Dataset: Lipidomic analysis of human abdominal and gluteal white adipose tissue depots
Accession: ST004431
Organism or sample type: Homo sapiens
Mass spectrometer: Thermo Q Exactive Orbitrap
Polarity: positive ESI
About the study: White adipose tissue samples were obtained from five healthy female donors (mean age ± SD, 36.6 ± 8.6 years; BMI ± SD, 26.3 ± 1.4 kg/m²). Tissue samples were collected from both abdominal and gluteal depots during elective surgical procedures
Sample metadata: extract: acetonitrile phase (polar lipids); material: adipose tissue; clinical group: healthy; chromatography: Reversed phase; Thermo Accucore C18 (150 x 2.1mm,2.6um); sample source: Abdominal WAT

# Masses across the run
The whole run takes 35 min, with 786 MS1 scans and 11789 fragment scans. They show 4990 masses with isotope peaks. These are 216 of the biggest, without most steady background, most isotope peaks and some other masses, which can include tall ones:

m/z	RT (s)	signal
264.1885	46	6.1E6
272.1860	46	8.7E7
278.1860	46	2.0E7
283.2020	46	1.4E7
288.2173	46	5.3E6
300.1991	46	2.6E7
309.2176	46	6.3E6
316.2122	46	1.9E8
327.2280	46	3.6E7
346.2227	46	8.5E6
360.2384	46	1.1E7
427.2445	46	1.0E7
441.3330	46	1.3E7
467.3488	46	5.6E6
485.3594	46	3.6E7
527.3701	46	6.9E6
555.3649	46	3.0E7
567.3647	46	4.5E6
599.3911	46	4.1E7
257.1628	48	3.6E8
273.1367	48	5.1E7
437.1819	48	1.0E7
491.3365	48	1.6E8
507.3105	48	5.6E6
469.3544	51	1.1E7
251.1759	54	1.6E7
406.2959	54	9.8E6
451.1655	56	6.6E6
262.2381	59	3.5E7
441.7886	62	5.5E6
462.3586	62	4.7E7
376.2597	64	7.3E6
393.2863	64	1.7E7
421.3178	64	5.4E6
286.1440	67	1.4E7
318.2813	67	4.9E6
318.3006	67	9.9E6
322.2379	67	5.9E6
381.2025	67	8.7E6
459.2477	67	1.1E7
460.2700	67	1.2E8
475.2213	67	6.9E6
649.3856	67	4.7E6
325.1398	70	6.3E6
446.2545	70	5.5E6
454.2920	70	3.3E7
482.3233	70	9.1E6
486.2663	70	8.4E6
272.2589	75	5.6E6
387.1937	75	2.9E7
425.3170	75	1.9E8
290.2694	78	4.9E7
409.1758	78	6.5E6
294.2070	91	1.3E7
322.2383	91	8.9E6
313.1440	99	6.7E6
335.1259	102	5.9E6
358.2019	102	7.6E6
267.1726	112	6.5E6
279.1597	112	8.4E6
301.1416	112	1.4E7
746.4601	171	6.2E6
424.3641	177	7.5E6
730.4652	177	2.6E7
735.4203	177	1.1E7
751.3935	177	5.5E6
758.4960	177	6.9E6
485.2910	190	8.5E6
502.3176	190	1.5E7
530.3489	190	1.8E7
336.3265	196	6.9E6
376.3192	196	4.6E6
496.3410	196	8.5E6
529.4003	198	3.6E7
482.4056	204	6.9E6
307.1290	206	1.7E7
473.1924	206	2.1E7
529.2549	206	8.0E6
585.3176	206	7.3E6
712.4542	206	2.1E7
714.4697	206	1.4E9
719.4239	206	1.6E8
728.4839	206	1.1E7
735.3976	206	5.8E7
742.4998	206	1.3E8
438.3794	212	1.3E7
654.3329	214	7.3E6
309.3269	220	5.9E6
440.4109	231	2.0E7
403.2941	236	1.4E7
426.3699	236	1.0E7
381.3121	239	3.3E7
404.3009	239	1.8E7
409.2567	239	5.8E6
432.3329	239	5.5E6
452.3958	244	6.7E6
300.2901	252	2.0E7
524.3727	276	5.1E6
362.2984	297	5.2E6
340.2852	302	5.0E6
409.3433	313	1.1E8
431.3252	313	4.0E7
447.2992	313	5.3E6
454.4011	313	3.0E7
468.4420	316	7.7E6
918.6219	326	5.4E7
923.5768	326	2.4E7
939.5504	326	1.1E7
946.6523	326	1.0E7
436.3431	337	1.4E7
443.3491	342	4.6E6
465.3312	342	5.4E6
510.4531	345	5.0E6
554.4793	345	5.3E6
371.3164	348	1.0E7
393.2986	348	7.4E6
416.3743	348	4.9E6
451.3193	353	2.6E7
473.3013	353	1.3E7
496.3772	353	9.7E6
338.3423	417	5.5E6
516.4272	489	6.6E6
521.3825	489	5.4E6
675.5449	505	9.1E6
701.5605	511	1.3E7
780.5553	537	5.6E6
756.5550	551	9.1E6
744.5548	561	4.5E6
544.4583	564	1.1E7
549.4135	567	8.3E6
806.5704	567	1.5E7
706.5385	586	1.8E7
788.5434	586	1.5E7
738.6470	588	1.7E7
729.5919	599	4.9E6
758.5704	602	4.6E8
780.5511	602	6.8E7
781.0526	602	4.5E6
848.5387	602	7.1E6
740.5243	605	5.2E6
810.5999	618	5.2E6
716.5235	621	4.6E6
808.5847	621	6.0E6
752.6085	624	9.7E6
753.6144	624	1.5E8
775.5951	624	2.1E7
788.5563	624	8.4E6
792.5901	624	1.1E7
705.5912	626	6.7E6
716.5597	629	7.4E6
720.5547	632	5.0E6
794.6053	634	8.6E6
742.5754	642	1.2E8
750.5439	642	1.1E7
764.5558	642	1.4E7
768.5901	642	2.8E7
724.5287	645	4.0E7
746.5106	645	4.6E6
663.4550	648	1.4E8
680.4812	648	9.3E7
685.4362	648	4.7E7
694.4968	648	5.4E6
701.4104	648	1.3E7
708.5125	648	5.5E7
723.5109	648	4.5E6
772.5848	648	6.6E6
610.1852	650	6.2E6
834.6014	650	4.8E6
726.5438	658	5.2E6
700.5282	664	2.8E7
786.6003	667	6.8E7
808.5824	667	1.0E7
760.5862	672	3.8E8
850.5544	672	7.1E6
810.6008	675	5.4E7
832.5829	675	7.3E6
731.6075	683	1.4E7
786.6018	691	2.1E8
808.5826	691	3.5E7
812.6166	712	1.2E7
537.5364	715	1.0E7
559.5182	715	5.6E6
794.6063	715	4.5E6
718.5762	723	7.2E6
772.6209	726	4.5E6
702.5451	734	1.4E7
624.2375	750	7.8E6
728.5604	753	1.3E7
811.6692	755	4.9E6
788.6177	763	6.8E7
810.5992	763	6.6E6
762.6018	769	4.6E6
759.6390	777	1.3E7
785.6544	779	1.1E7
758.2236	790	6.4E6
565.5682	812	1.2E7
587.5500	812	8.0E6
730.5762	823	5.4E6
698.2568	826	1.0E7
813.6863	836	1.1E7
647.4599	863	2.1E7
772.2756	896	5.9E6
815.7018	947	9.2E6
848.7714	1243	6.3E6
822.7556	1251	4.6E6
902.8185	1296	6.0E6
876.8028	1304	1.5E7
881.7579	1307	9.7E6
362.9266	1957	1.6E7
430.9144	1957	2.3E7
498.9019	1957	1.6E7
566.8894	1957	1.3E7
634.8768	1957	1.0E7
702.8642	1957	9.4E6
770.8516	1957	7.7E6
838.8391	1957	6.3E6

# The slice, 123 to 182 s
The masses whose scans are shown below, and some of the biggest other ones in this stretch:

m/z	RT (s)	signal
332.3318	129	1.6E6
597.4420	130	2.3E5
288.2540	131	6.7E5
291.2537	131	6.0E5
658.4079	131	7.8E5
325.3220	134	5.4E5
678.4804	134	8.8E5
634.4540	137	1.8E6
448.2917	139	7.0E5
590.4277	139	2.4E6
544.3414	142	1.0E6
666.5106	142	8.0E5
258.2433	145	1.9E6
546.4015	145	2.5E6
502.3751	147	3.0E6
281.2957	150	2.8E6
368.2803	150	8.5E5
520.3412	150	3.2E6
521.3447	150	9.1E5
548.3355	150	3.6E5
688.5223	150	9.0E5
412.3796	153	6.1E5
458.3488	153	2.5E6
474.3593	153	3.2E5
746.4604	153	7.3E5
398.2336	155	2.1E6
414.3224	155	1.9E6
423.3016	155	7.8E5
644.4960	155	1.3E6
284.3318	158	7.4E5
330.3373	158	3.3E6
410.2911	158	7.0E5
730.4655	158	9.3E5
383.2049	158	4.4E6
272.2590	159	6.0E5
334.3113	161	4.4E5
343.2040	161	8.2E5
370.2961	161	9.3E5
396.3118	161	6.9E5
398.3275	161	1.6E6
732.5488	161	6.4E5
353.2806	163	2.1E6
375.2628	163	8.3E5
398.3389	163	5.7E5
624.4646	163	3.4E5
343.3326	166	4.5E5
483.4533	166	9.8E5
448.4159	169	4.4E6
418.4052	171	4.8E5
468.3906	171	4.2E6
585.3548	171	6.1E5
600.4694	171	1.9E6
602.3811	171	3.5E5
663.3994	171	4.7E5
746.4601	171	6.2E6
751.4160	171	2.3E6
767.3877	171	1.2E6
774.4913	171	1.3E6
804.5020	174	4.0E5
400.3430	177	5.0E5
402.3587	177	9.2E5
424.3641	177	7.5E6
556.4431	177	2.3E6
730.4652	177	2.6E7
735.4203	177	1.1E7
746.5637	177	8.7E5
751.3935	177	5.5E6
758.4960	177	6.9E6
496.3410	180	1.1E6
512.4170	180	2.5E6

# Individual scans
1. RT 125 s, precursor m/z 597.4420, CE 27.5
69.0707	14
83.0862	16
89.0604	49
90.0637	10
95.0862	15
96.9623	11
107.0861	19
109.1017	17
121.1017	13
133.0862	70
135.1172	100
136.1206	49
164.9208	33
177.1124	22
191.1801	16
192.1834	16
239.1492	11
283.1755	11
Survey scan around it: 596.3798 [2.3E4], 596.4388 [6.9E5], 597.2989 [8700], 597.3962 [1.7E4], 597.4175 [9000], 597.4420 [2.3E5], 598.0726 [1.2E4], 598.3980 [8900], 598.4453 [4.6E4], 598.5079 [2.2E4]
By mass alone: 135.1172 C10H15+, 133.0862 C6H13O3+, 121.1017 C9H13+, 109.1017 C8H13+, 107.0861 C8H11+, 95.0862 C7H11+, 89.0604 C4H9O2+, 83.0862 C6H11+, 69.0707 C5H9+. Commonly read as 133.0862 (polyethylene glycol unit), 89.0604 (polyethylene glycol unit), though other structures fit.

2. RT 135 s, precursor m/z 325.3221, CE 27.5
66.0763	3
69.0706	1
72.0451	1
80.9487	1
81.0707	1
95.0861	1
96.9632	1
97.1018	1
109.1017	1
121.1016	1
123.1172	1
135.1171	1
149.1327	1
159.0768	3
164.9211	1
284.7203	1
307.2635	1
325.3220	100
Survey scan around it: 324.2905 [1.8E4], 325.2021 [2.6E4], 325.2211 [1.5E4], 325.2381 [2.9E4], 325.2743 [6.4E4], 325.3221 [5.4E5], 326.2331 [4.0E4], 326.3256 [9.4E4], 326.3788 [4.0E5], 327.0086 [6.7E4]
By mass alone: 123.1172 C9H15+, 121.1016 C9H13+, 109.1017 C8H13+, 97.1018 C7H13+, 95.0861 C7H11+, 81.0707 C6H9+, 72.0451 C3H6NO+, 69.0706 C5H9+.

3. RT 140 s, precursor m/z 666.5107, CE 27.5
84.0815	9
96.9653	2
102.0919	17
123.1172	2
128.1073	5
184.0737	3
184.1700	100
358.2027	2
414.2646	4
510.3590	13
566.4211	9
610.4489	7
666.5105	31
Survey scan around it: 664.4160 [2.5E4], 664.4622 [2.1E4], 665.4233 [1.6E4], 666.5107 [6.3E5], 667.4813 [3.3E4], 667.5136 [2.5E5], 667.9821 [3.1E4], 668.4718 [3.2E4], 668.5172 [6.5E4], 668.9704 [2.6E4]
Ion formula probably C42H68NO5+. Confidence 0.59.
Fragment ions: 666.5105: precursor | 610.4489: C38H60NO5+ (loss of C4H8) | 566.4211: C36H56NO4+ (loss of C6H12O) | 510.3590: C32H48NO4+ (loss of C10H20O) | 414.2646: C25H36NO4+ | 184.1700: C11H22NO+ | 128.1073: C7H14NO+ | 102.0919: C5H12NO+ | 84.0815: C5H10N+

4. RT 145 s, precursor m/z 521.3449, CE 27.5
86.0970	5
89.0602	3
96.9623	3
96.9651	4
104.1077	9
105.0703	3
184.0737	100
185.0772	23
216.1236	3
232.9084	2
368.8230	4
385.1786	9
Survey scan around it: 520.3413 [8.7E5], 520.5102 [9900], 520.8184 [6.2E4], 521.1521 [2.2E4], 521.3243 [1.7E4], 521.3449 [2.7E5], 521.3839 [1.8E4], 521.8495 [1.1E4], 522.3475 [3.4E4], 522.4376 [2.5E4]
Probably LPC 18:2, C26H50NO7P, as [M+H]+. What was isolated is the M+1 isotope of that ion. Confidence 0.82.

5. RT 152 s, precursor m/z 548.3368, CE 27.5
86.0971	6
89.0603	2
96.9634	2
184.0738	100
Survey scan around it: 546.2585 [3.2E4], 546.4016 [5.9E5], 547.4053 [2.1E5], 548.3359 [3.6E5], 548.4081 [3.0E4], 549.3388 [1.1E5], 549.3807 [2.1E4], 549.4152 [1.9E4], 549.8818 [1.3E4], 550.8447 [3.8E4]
The ion is C27H51NO8P+. Confidence 0.94.
Fragment ions: 184.0738: C5H15NO4P+ | 86.0971: C5H12N+

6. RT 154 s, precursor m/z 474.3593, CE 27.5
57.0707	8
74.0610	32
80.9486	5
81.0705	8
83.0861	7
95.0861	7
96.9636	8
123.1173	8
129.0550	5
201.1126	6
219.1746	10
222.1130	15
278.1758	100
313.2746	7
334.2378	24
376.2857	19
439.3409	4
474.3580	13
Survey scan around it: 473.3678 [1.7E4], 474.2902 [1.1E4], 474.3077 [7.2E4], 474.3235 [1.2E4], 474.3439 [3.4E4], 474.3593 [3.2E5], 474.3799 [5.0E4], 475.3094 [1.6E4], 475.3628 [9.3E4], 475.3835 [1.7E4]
By mass alone: 129.0550 C6H9O3+, 123.1173 C9H15+, 95.0861 C7H11+, 83.0861 C6H11+, 81.0705 C6H9+, 74.0610 C3H8NO+.

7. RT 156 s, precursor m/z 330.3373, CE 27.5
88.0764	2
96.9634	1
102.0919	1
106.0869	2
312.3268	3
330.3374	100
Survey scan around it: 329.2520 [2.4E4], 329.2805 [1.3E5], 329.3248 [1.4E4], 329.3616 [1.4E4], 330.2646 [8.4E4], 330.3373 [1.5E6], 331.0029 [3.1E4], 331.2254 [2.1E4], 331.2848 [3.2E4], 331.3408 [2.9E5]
The ion is C20H44NO2+. Confidence 1.00. Likely class: Fatty Acyls.
Fragment ions: 330.3374: precursor | 312.3268: C20H42NO+ (loss of H2O)

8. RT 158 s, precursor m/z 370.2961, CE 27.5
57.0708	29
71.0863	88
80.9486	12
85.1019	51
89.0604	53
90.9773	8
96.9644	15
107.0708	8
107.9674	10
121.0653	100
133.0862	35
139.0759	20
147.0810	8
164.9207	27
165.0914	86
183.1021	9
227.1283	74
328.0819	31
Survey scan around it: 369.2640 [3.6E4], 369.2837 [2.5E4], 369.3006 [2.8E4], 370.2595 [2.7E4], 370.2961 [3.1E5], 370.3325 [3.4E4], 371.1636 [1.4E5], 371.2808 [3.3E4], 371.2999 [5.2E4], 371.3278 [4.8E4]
C21H40NO4+; most likely C21H36O4 as [M+NH4]+. No structure assigned. Confidence 0.98.
Fragment ions: 227.1283: C12H19O4+ (loss of C9H21N) | 183.1021: C10H15O3+ (loss of C11H25NO) | 165.0914: C10H13O2+ | 147.0810: C10H11O+ | 139.0759: C8H11O2+ | 121.0653: C8H9O+ | 107.0708: C4H11O3+ | 85.1019: C6H13+ | 71.0863: C5H11+ | 57.0708: C4H9+

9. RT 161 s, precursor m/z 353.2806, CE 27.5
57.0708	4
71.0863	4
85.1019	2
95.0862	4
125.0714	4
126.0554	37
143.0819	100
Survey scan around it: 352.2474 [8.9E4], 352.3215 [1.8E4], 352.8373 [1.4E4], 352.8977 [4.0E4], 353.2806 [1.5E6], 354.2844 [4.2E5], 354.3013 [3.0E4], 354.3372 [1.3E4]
The ion is C20H37N2O3+. Confidence 0.99.
Fragment ions: 143.0819: C6H11N2O2+ | 126.0554: C6H8NO2+ | 125.0714: C6H9N2O+ | 71.0863: C5H11+

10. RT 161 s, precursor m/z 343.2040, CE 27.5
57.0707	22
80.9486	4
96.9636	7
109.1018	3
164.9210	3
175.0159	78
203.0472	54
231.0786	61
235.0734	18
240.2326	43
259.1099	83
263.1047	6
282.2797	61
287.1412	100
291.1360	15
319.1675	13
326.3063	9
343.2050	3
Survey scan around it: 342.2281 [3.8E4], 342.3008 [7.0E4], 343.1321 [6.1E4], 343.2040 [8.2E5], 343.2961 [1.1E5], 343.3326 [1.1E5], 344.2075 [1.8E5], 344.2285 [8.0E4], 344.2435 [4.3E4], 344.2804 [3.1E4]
C18H32O4P+; most likely C18H31O4P as [M+H]+. No structure assigned. Confidence 0.96.
Fragment ions: 343.2050: precursor | 287.1412: C14H24O4P+ (loss of C4H8) | 259.1099: C12H20O4P+ (loss of C6H12) | 231.0786: C10H16O4P+ (loss of C8H16) | 203.0472: C8H12O4P+ (loss of C10H20) | 175.0159: C6H8O4P+ (loss of C12H24) | 57.0707: C4H9+
Structure candidates for C18H31O4P [M+H]+, most likely first: 0.33 (2,4-ditert-butylphenyl) diethyl phosphate, CCOP(=O)(OCC)Oc1ccc(C(C)(C)C)cc1C(C)(C)C | 0.13 2,6-ditert-butyl-4-diethoxyphosphorylphenol, CCOP(=O)(OCC)c1cc(C(C)(C)C)c(O)c(C(C)(C)C)c1 | 0.54 not listed

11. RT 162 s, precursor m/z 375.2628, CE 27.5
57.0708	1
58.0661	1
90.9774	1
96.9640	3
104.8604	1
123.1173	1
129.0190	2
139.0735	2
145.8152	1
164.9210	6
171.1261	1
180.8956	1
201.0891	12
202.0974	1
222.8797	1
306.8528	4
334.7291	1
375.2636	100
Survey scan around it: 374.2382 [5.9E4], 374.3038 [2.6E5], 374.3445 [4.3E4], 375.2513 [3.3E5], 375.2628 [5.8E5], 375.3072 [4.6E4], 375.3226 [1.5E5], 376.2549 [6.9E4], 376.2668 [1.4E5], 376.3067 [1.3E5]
C20H36N2NaO3+; most likely C20H36N2O3 as [M+Na]+. No structure assigned. This ion alone may not settle the call. Confidence 0.77. The spectrum may be mixed.
Fragment ions: 375.2636: precursor | 201.0891: C11H14NaO2+ (loss of C9H22N2O) | 139.0735: C6H12NaO2+ | 123.1173: C9H15+ | 58.0661: C3H8N+ | 57.0708: C4H9+

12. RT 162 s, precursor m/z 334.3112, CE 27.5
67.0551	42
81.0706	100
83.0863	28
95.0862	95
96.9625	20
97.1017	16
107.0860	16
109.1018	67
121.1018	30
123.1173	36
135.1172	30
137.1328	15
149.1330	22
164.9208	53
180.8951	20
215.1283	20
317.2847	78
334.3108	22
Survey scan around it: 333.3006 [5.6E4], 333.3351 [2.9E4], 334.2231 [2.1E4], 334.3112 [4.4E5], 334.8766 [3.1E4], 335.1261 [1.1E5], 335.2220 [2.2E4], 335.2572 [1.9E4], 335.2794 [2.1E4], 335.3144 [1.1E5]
The ion is C22H40NO+. Confidence 1.00.
Fragment ions: 334.3108: precursor | 317.2847: C22H37O+ (loss of NH3) | 149.1330: C11H17+ (loss of C11H23NO) | 137.1328: C10H17+ (loss of C12H23NO) | 135.1172: C10H15+ (loss of C12H25NO) | 123.1173: C9H15+ | 121.1018: C9H13+ | 109.1018: C8H13+ | 107.0860: C8H11+ | 97.1017: C7H13+ | 95.0862: C7H11+ | 83.0863: C6H11+ | 81.0706: C6H9+ | 67.0551: C5H7+

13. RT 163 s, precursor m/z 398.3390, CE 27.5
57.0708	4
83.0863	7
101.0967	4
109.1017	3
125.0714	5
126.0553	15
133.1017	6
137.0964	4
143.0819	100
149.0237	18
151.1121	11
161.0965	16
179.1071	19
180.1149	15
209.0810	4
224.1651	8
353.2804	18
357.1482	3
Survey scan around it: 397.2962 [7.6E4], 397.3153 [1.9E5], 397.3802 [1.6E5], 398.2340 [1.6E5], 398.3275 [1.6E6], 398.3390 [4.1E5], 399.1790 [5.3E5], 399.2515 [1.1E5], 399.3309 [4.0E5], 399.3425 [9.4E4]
By mass alone: 151.1121 C10H15O+, 143.0819 C6H11N2O2+, 133.1017 C10H13+, 126.0553 C6H8NO2+, 125.0714 C6H9N2O+, 83.0863 C6H11+. Formula candidates: C22H44N3O3+ 0.33. The spectrum may be mixed.

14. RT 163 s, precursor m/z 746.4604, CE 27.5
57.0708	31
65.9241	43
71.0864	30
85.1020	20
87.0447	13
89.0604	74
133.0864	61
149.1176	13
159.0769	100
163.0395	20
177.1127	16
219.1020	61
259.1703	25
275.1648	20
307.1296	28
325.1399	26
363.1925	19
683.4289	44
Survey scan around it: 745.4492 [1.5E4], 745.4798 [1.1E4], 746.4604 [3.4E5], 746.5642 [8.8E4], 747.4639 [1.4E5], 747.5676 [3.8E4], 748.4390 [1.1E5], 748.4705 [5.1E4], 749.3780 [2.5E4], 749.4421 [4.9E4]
By mass alone: 159.0769 C6H11N2O3+, 149.1176 C7H17O3+, 133.0864 C6H13O3+, 89.0604 C4H9O2+, 87.0447 C4H7O2+, 85.1020 C6H13+, 71.0864 C5H11+. Commonly read as 133.0864 (polyethylene glycol unit), 89.0604 (polyethylene glycol unit), though other structures fit. Formula candidates: C40H64N3O10+ 0.20.

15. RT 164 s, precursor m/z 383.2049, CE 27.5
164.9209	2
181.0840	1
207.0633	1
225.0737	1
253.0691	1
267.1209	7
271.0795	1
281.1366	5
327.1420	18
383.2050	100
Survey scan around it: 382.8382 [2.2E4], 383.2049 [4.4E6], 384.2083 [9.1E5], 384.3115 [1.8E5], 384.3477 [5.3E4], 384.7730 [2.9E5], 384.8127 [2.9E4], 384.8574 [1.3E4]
Likely Tributyl citrate, CCCCOC(=O)CC(O)(CC(=O)OCCCC)C(=O)OCCCC (C18H32O7, [M+Na]+). Confidence 0.88. Likely class: Carboxylic acids and derivatives.
Fragment ions: 383.2050: precursor | 327.1420: C14H24NaO7+ (loss of C4H8) | 281.1366: C13H22NaO5+ (loss of C5H10O2) | 271.0795: C10H16NaO7+ (loss of C8H16) | 267.1209: C12H20NaO5+ (loss of C6H12O2) | 253.0691: C10H14NaO6+ (loss of C8H18O) | 207.0633: C9H12NaO4+ (loss of C9H20O3)
Structure candidates for C18H32O7 [M+Na]+, most likely first: 0.88 Tributyl citrate, CCCCOC(=O)CC(O)(CC(=O)OCCCC)C(=O)OCCCC | 0.06 tris(2-methylpropyl) 2-hydroxypropane-1,2,3-tricarboxylate, CC(C)COC(=O)CC(O)(CC(=O)OCC(C)C)C(=O)OCC(C)C | 0.06 not listed

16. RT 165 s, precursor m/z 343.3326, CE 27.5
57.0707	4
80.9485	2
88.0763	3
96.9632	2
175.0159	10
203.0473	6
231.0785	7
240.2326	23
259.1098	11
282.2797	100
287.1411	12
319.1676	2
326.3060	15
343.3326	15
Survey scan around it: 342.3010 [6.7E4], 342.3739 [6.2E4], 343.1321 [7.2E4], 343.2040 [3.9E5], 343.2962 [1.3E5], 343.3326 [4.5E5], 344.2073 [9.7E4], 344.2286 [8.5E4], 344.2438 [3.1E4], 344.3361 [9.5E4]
C20H43N2O2+; most likely C20H42N2O2 as [M+H]+. No structure assigned. Confidence 0.95.
Fragment ions: 343.3326: precursor | 326.3060: C20H40NO2+ (loss of NH3) | 282.2797: C18H36NO+ (loss of C2H7NO) | 240.2326: C15H30NO+ (loss of C5H13NO)
Structure candidates for C20H42N2O2 [M+H]+, most likely first: 0.16 N-[2-(2-hydroxyethylamino)ethyl]hexadecanamide, CCCCCCCCCCCCCCCC(=O)NCCNCCO | 0.06 CCCCCCCCCCCCCCCC(=O)N(CCN)CCO (in silico) | 0.78 not listed

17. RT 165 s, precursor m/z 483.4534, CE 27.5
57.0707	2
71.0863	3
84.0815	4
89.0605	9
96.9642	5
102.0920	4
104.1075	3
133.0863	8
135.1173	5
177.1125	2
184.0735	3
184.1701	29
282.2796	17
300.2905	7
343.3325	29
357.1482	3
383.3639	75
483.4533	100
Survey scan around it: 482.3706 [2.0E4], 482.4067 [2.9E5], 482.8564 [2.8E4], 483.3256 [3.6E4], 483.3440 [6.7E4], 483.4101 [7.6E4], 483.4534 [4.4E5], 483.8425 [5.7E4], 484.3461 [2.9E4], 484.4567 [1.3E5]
By mass alone: 135.1173 C10H15+, 133.0863 C6H13O3+, 89.0605 C4H9O2+, 84.0815 C5H10N+.

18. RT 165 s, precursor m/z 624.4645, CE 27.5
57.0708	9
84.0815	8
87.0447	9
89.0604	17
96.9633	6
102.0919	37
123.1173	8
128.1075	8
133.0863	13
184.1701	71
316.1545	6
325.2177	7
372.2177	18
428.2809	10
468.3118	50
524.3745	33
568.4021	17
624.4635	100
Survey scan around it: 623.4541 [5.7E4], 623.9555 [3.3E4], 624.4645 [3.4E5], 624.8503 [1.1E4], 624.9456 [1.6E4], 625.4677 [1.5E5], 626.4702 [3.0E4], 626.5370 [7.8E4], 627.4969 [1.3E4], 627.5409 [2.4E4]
Mass differences fit C4H8 to 568.4021. By mass alone: 133.0863 C6H13O3+, 128.1075 C7H14NO+, 123.1173 C9H15+, 102.0919 C5H12NO+, 89.0604 C4H9O2+, 87.0447 C4H7O2+, 84.0815 C5H10N+. Commonly read as 133.0863 (polyethylene glycol unit), 89.0604 (polyethylene glycol unit), though other structures fit.

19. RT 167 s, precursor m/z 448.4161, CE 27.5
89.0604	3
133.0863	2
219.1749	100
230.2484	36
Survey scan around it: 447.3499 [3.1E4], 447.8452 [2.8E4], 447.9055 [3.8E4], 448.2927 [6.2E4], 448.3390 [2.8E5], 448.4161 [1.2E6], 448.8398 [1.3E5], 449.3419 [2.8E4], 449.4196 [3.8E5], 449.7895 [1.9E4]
The ion is C29H54NO2+. Confidence 0.99. Likely class: Benzene and substituted derivatives.
Fragment ions: 230.2484: C14H32NO+ | 219.1749: C15H23O+

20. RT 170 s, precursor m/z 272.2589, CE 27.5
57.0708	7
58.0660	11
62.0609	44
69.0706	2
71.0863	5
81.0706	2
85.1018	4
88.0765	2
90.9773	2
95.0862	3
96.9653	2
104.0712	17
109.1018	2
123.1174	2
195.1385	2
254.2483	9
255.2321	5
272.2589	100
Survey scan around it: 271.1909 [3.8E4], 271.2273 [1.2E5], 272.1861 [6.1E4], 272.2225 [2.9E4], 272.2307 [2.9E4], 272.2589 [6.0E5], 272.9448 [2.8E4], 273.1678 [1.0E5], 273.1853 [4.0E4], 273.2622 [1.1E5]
N-acylethanolamine; NAE 14:0; C16H33NO2; [M+H]+. Branching and the place of the chain on the backbone are not determined.
Fragment ions: 272.2589: precursor | 255.2321: C16H31O2+ (loss of NH3) | 254.2483: C16H32NO+ (loss of H2O) | 104.0712: C4H10NO2+ (loss of C12H24) | 95.0862: C7H11+ | 85.1018: C6H13+ (loss of C10H21NO2) | 81.0706: C6H9+ | 71.0863: C5H11+ | 62.0609: C2H8NO+ | 58.0660: C3H8N+ | 57.0708: C4H9+

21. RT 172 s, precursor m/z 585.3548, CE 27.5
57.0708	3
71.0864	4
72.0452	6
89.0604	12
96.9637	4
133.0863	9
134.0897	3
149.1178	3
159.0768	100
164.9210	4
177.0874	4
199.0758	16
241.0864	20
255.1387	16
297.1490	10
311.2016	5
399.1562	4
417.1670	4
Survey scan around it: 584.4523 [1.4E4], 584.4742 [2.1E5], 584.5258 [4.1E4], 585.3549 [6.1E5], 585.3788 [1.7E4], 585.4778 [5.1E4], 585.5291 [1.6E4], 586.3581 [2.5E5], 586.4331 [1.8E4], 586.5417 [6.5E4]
Formula candidates: C33H49N2O7+ 0.64. Assuming C33H49N2O7+: peaks explained: 399.1562 C21H23N2O6+, 311.2016 C21H27O2+, 297.1490 C19H21O3+, 255.1387 C17H19O2+, 241.0864 C15H13O3+, 199.0758 C13H11O2+, 177.0874 C6H13N2O4+, 159.0768 C6H11N2O3+, 72.0452 C3H6NO+.

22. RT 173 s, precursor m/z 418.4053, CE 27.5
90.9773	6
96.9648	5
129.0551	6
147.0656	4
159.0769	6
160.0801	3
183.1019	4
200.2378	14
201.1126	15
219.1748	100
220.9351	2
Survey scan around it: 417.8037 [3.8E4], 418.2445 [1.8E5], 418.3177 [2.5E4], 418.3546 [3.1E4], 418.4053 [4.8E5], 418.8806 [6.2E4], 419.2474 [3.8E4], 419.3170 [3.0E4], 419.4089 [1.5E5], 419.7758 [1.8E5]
Ion formula probably C28H52NO+. Confidence 0.56.
Fragment ions: 219.1748: C15H23O+ (loss of C13H29N) | 200.2378: C13H30N+
Structure candidates for C28H51NO [M+H]+, most likely first: 0.12 CCCCCCCCCCCCCNCc1cc(C(C)(C)C)c(O)c(C(C)(C)C)c1 (in silico) | 0.88 not listed

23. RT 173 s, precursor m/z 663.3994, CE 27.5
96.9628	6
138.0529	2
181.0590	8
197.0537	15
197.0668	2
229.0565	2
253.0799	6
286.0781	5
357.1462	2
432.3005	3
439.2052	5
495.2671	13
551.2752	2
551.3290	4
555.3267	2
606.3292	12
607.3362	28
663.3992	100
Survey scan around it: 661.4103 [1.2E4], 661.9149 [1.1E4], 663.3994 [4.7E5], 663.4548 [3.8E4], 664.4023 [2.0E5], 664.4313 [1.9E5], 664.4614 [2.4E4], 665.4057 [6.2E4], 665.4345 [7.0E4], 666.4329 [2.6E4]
Ion formula probably C30H63O13S+. The call may need more than this one scan.

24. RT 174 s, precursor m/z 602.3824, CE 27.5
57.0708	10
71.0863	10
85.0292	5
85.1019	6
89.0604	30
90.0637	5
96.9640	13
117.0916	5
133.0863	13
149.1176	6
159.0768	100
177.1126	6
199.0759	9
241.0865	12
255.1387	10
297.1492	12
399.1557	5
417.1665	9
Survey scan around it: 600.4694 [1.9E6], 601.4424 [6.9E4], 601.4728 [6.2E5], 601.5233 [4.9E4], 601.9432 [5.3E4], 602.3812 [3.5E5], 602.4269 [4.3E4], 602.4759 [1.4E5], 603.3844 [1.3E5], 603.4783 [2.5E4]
By mass alone: 159.0768 C6H11N2O3+, 149.1176 C7H17O3+, 133.0863 C6H13O3+, 89.0604 C4H9O2+, 85.1019 C6H13+, 85.0292 C4H5O2+, 71.0863 C5H11+. Commonly read as 89.0604 (polyethylene glycol unit), though other structures fit.

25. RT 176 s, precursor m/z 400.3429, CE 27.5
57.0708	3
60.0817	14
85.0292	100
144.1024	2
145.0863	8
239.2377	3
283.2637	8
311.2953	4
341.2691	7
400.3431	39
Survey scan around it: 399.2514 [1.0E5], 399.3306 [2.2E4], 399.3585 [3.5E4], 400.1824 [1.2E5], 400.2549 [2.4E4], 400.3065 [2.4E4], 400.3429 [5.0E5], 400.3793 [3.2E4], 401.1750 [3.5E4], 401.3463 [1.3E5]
The ion is C23H46NO4+. Confidence 1.00. Likely class: Fatty Acyls.
Fragment ions: 400.3431: precursor | 341.2691: C20H37O4+ (loss of C3H9N) | 283.2637: C18H35O2+ (loss of C5H11NO2) | 145.0863: C7H13O3+ | 85.0292: C4H5O2+ | 60.0817: C3H10N+

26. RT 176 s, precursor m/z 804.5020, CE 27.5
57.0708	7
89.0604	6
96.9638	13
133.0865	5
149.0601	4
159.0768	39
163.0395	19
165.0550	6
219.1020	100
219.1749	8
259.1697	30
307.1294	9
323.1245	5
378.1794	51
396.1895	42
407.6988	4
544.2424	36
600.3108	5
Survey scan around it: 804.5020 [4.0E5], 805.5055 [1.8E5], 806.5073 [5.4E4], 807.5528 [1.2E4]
By mass alone: 159.0768 C6H11N2O3+, 133.0865 C6H13O3+, 89.0604 C4H9O2+.

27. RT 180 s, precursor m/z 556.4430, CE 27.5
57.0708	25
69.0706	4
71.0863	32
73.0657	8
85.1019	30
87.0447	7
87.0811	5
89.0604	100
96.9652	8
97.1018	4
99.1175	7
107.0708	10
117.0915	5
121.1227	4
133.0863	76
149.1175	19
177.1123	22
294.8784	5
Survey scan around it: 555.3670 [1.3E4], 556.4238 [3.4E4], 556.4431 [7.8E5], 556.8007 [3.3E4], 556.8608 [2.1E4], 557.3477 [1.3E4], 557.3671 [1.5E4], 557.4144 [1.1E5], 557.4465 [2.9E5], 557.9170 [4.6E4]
[M+NH4]+ of C28H58O9; probably Octaethylene glycol monododecyl ether, CCCCCCCCCCCCOCCOCCOCCOCCOCCOCCOCCOCCO or a near isomer. Confidence 0.72. Likely class: Organooxygen compounds.
Fragment ions: 177.1123: C8H17O4+ | 149.1175: C7H17O3+ | 133.0863: C6H13O3+ | 117.0915: C6H13O2+ | 107.0708: C4H11O3+ | 99.1175: C7H15+ | 97.1018: C7H13+ | 89.0604: C4H9O2+ | 87.0811: C5H11O+ | 87.0447: C4H7O2+ | 85.1019: C6H13+ | 73.0657: C4H9O+ | 71.0863: C5H11+ | 69.0706: C5H9+ | 57.0708: C4H9+

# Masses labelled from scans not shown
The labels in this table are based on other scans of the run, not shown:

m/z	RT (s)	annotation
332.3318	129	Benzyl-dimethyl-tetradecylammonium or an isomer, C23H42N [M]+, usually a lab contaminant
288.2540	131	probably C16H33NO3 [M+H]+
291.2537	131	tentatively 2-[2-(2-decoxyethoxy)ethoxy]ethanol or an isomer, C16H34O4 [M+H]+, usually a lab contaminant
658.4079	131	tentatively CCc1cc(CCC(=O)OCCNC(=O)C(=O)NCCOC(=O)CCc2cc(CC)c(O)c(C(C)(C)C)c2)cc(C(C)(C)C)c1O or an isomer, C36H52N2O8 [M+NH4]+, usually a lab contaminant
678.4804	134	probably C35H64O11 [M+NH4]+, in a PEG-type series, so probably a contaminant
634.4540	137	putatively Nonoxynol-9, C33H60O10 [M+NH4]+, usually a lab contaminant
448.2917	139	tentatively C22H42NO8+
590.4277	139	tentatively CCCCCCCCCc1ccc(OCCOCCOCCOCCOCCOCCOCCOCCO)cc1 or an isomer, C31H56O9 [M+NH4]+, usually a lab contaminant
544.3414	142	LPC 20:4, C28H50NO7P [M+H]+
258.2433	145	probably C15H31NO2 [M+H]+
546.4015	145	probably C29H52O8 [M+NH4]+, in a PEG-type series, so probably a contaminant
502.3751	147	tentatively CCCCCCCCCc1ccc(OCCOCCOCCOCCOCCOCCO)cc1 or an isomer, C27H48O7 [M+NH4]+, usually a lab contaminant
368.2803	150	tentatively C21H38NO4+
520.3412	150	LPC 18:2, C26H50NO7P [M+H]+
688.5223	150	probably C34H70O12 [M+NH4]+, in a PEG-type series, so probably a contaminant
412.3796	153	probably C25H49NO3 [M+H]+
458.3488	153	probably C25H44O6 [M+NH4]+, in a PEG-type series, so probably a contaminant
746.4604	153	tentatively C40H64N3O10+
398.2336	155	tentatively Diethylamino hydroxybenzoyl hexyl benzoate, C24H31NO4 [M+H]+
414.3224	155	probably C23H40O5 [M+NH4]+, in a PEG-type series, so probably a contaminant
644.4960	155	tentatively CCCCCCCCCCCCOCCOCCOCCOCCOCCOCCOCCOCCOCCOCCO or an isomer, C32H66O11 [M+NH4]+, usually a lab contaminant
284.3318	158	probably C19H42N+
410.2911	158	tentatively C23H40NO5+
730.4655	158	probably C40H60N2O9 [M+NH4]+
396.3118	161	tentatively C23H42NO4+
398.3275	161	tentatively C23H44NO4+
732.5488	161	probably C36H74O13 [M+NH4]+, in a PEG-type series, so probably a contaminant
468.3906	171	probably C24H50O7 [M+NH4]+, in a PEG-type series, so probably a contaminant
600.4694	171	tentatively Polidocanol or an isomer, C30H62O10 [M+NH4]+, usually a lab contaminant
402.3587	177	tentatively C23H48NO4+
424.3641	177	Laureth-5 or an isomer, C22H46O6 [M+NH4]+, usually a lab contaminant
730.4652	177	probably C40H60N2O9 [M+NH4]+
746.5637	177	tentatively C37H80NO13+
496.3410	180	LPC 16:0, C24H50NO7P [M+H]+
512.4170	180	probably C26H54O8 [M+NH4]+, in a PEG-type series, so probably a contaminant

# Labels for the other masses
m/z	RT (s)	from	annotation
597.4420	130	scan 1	unlabelled
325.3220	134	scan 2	unlabelled
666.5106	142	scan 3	tentatively C42H68NO5+
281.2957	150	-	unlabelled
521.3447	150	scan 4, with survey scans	probably an isotope peak of 520.3412
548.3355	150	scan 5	C27H51NO8P+
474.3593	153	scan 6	unlabelled
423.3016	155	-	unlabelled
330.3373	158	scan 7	C20H44NO2+
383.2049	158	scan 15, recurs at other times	likely Tributyl citrate, C18H32O7 [M+Na]+, usually a lab contaminant (perhaps background, or a peak's tail)
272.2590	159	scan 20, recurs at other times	NAE 14:0, C16H33NO2 [M+H]+ (perhaps background, or a peak's tail)
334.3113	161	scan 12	C22H40NO+
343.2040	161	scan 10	probably C18H31O4P [M+H]+
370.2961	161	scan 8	probably C21H36O4 [M+NH4]+, in a PEG-type series, so probably a contaminant
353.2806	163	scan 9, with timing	probably [M+H]+ of the molecule that gives 375.2628 (C20H36N2O3)
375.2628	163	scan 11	probably C20H36N2O3 [M+Na]+ (the spectrum may be mixed)
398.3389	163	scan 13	unlabelled
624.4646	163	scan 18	unlabelled
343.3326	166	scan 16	probably C20H42N2O2 [M+H]+
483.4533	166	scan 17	unlabelled
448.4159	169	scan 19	C29H54NO2+
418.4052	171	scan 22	tentatively C28H52NO+
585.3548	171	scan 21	unlabelled
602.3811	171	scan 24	unlabelled
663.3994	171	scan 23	tentatively C30H63O13S+
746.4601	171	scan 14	unlabelled
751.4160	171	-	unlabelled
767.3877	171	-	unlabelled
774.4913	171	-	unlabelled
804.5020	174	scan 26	unlabelled
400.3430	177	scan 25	C23H46NO4+
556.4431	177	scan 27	likely Octaethylene glycol monododecyl ether or an isomer, C28H58O9 [M+NH4]+, usually a lab contaminant
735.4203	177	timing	probably [M+Na]+ of the molecule that gives 730.4652 (C40H60N2O9)
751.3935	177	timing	probably [M+K]+ of the molecule that gives 730.4652 (C40H60N2O9)
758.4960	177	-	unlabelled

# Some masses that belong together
- At 163 s, 2 masses probably come from one molecule, C20H36N2O3: 375.2628 [M+Na]+ and 353.2806 [M+H]+.
- At 177 s, 3 masses probably come from one molecule, C40H60N2O9: 730.4652 [M+NH4]+, 735.4203 [M+Na]+ and 751.3935 [M+K]+.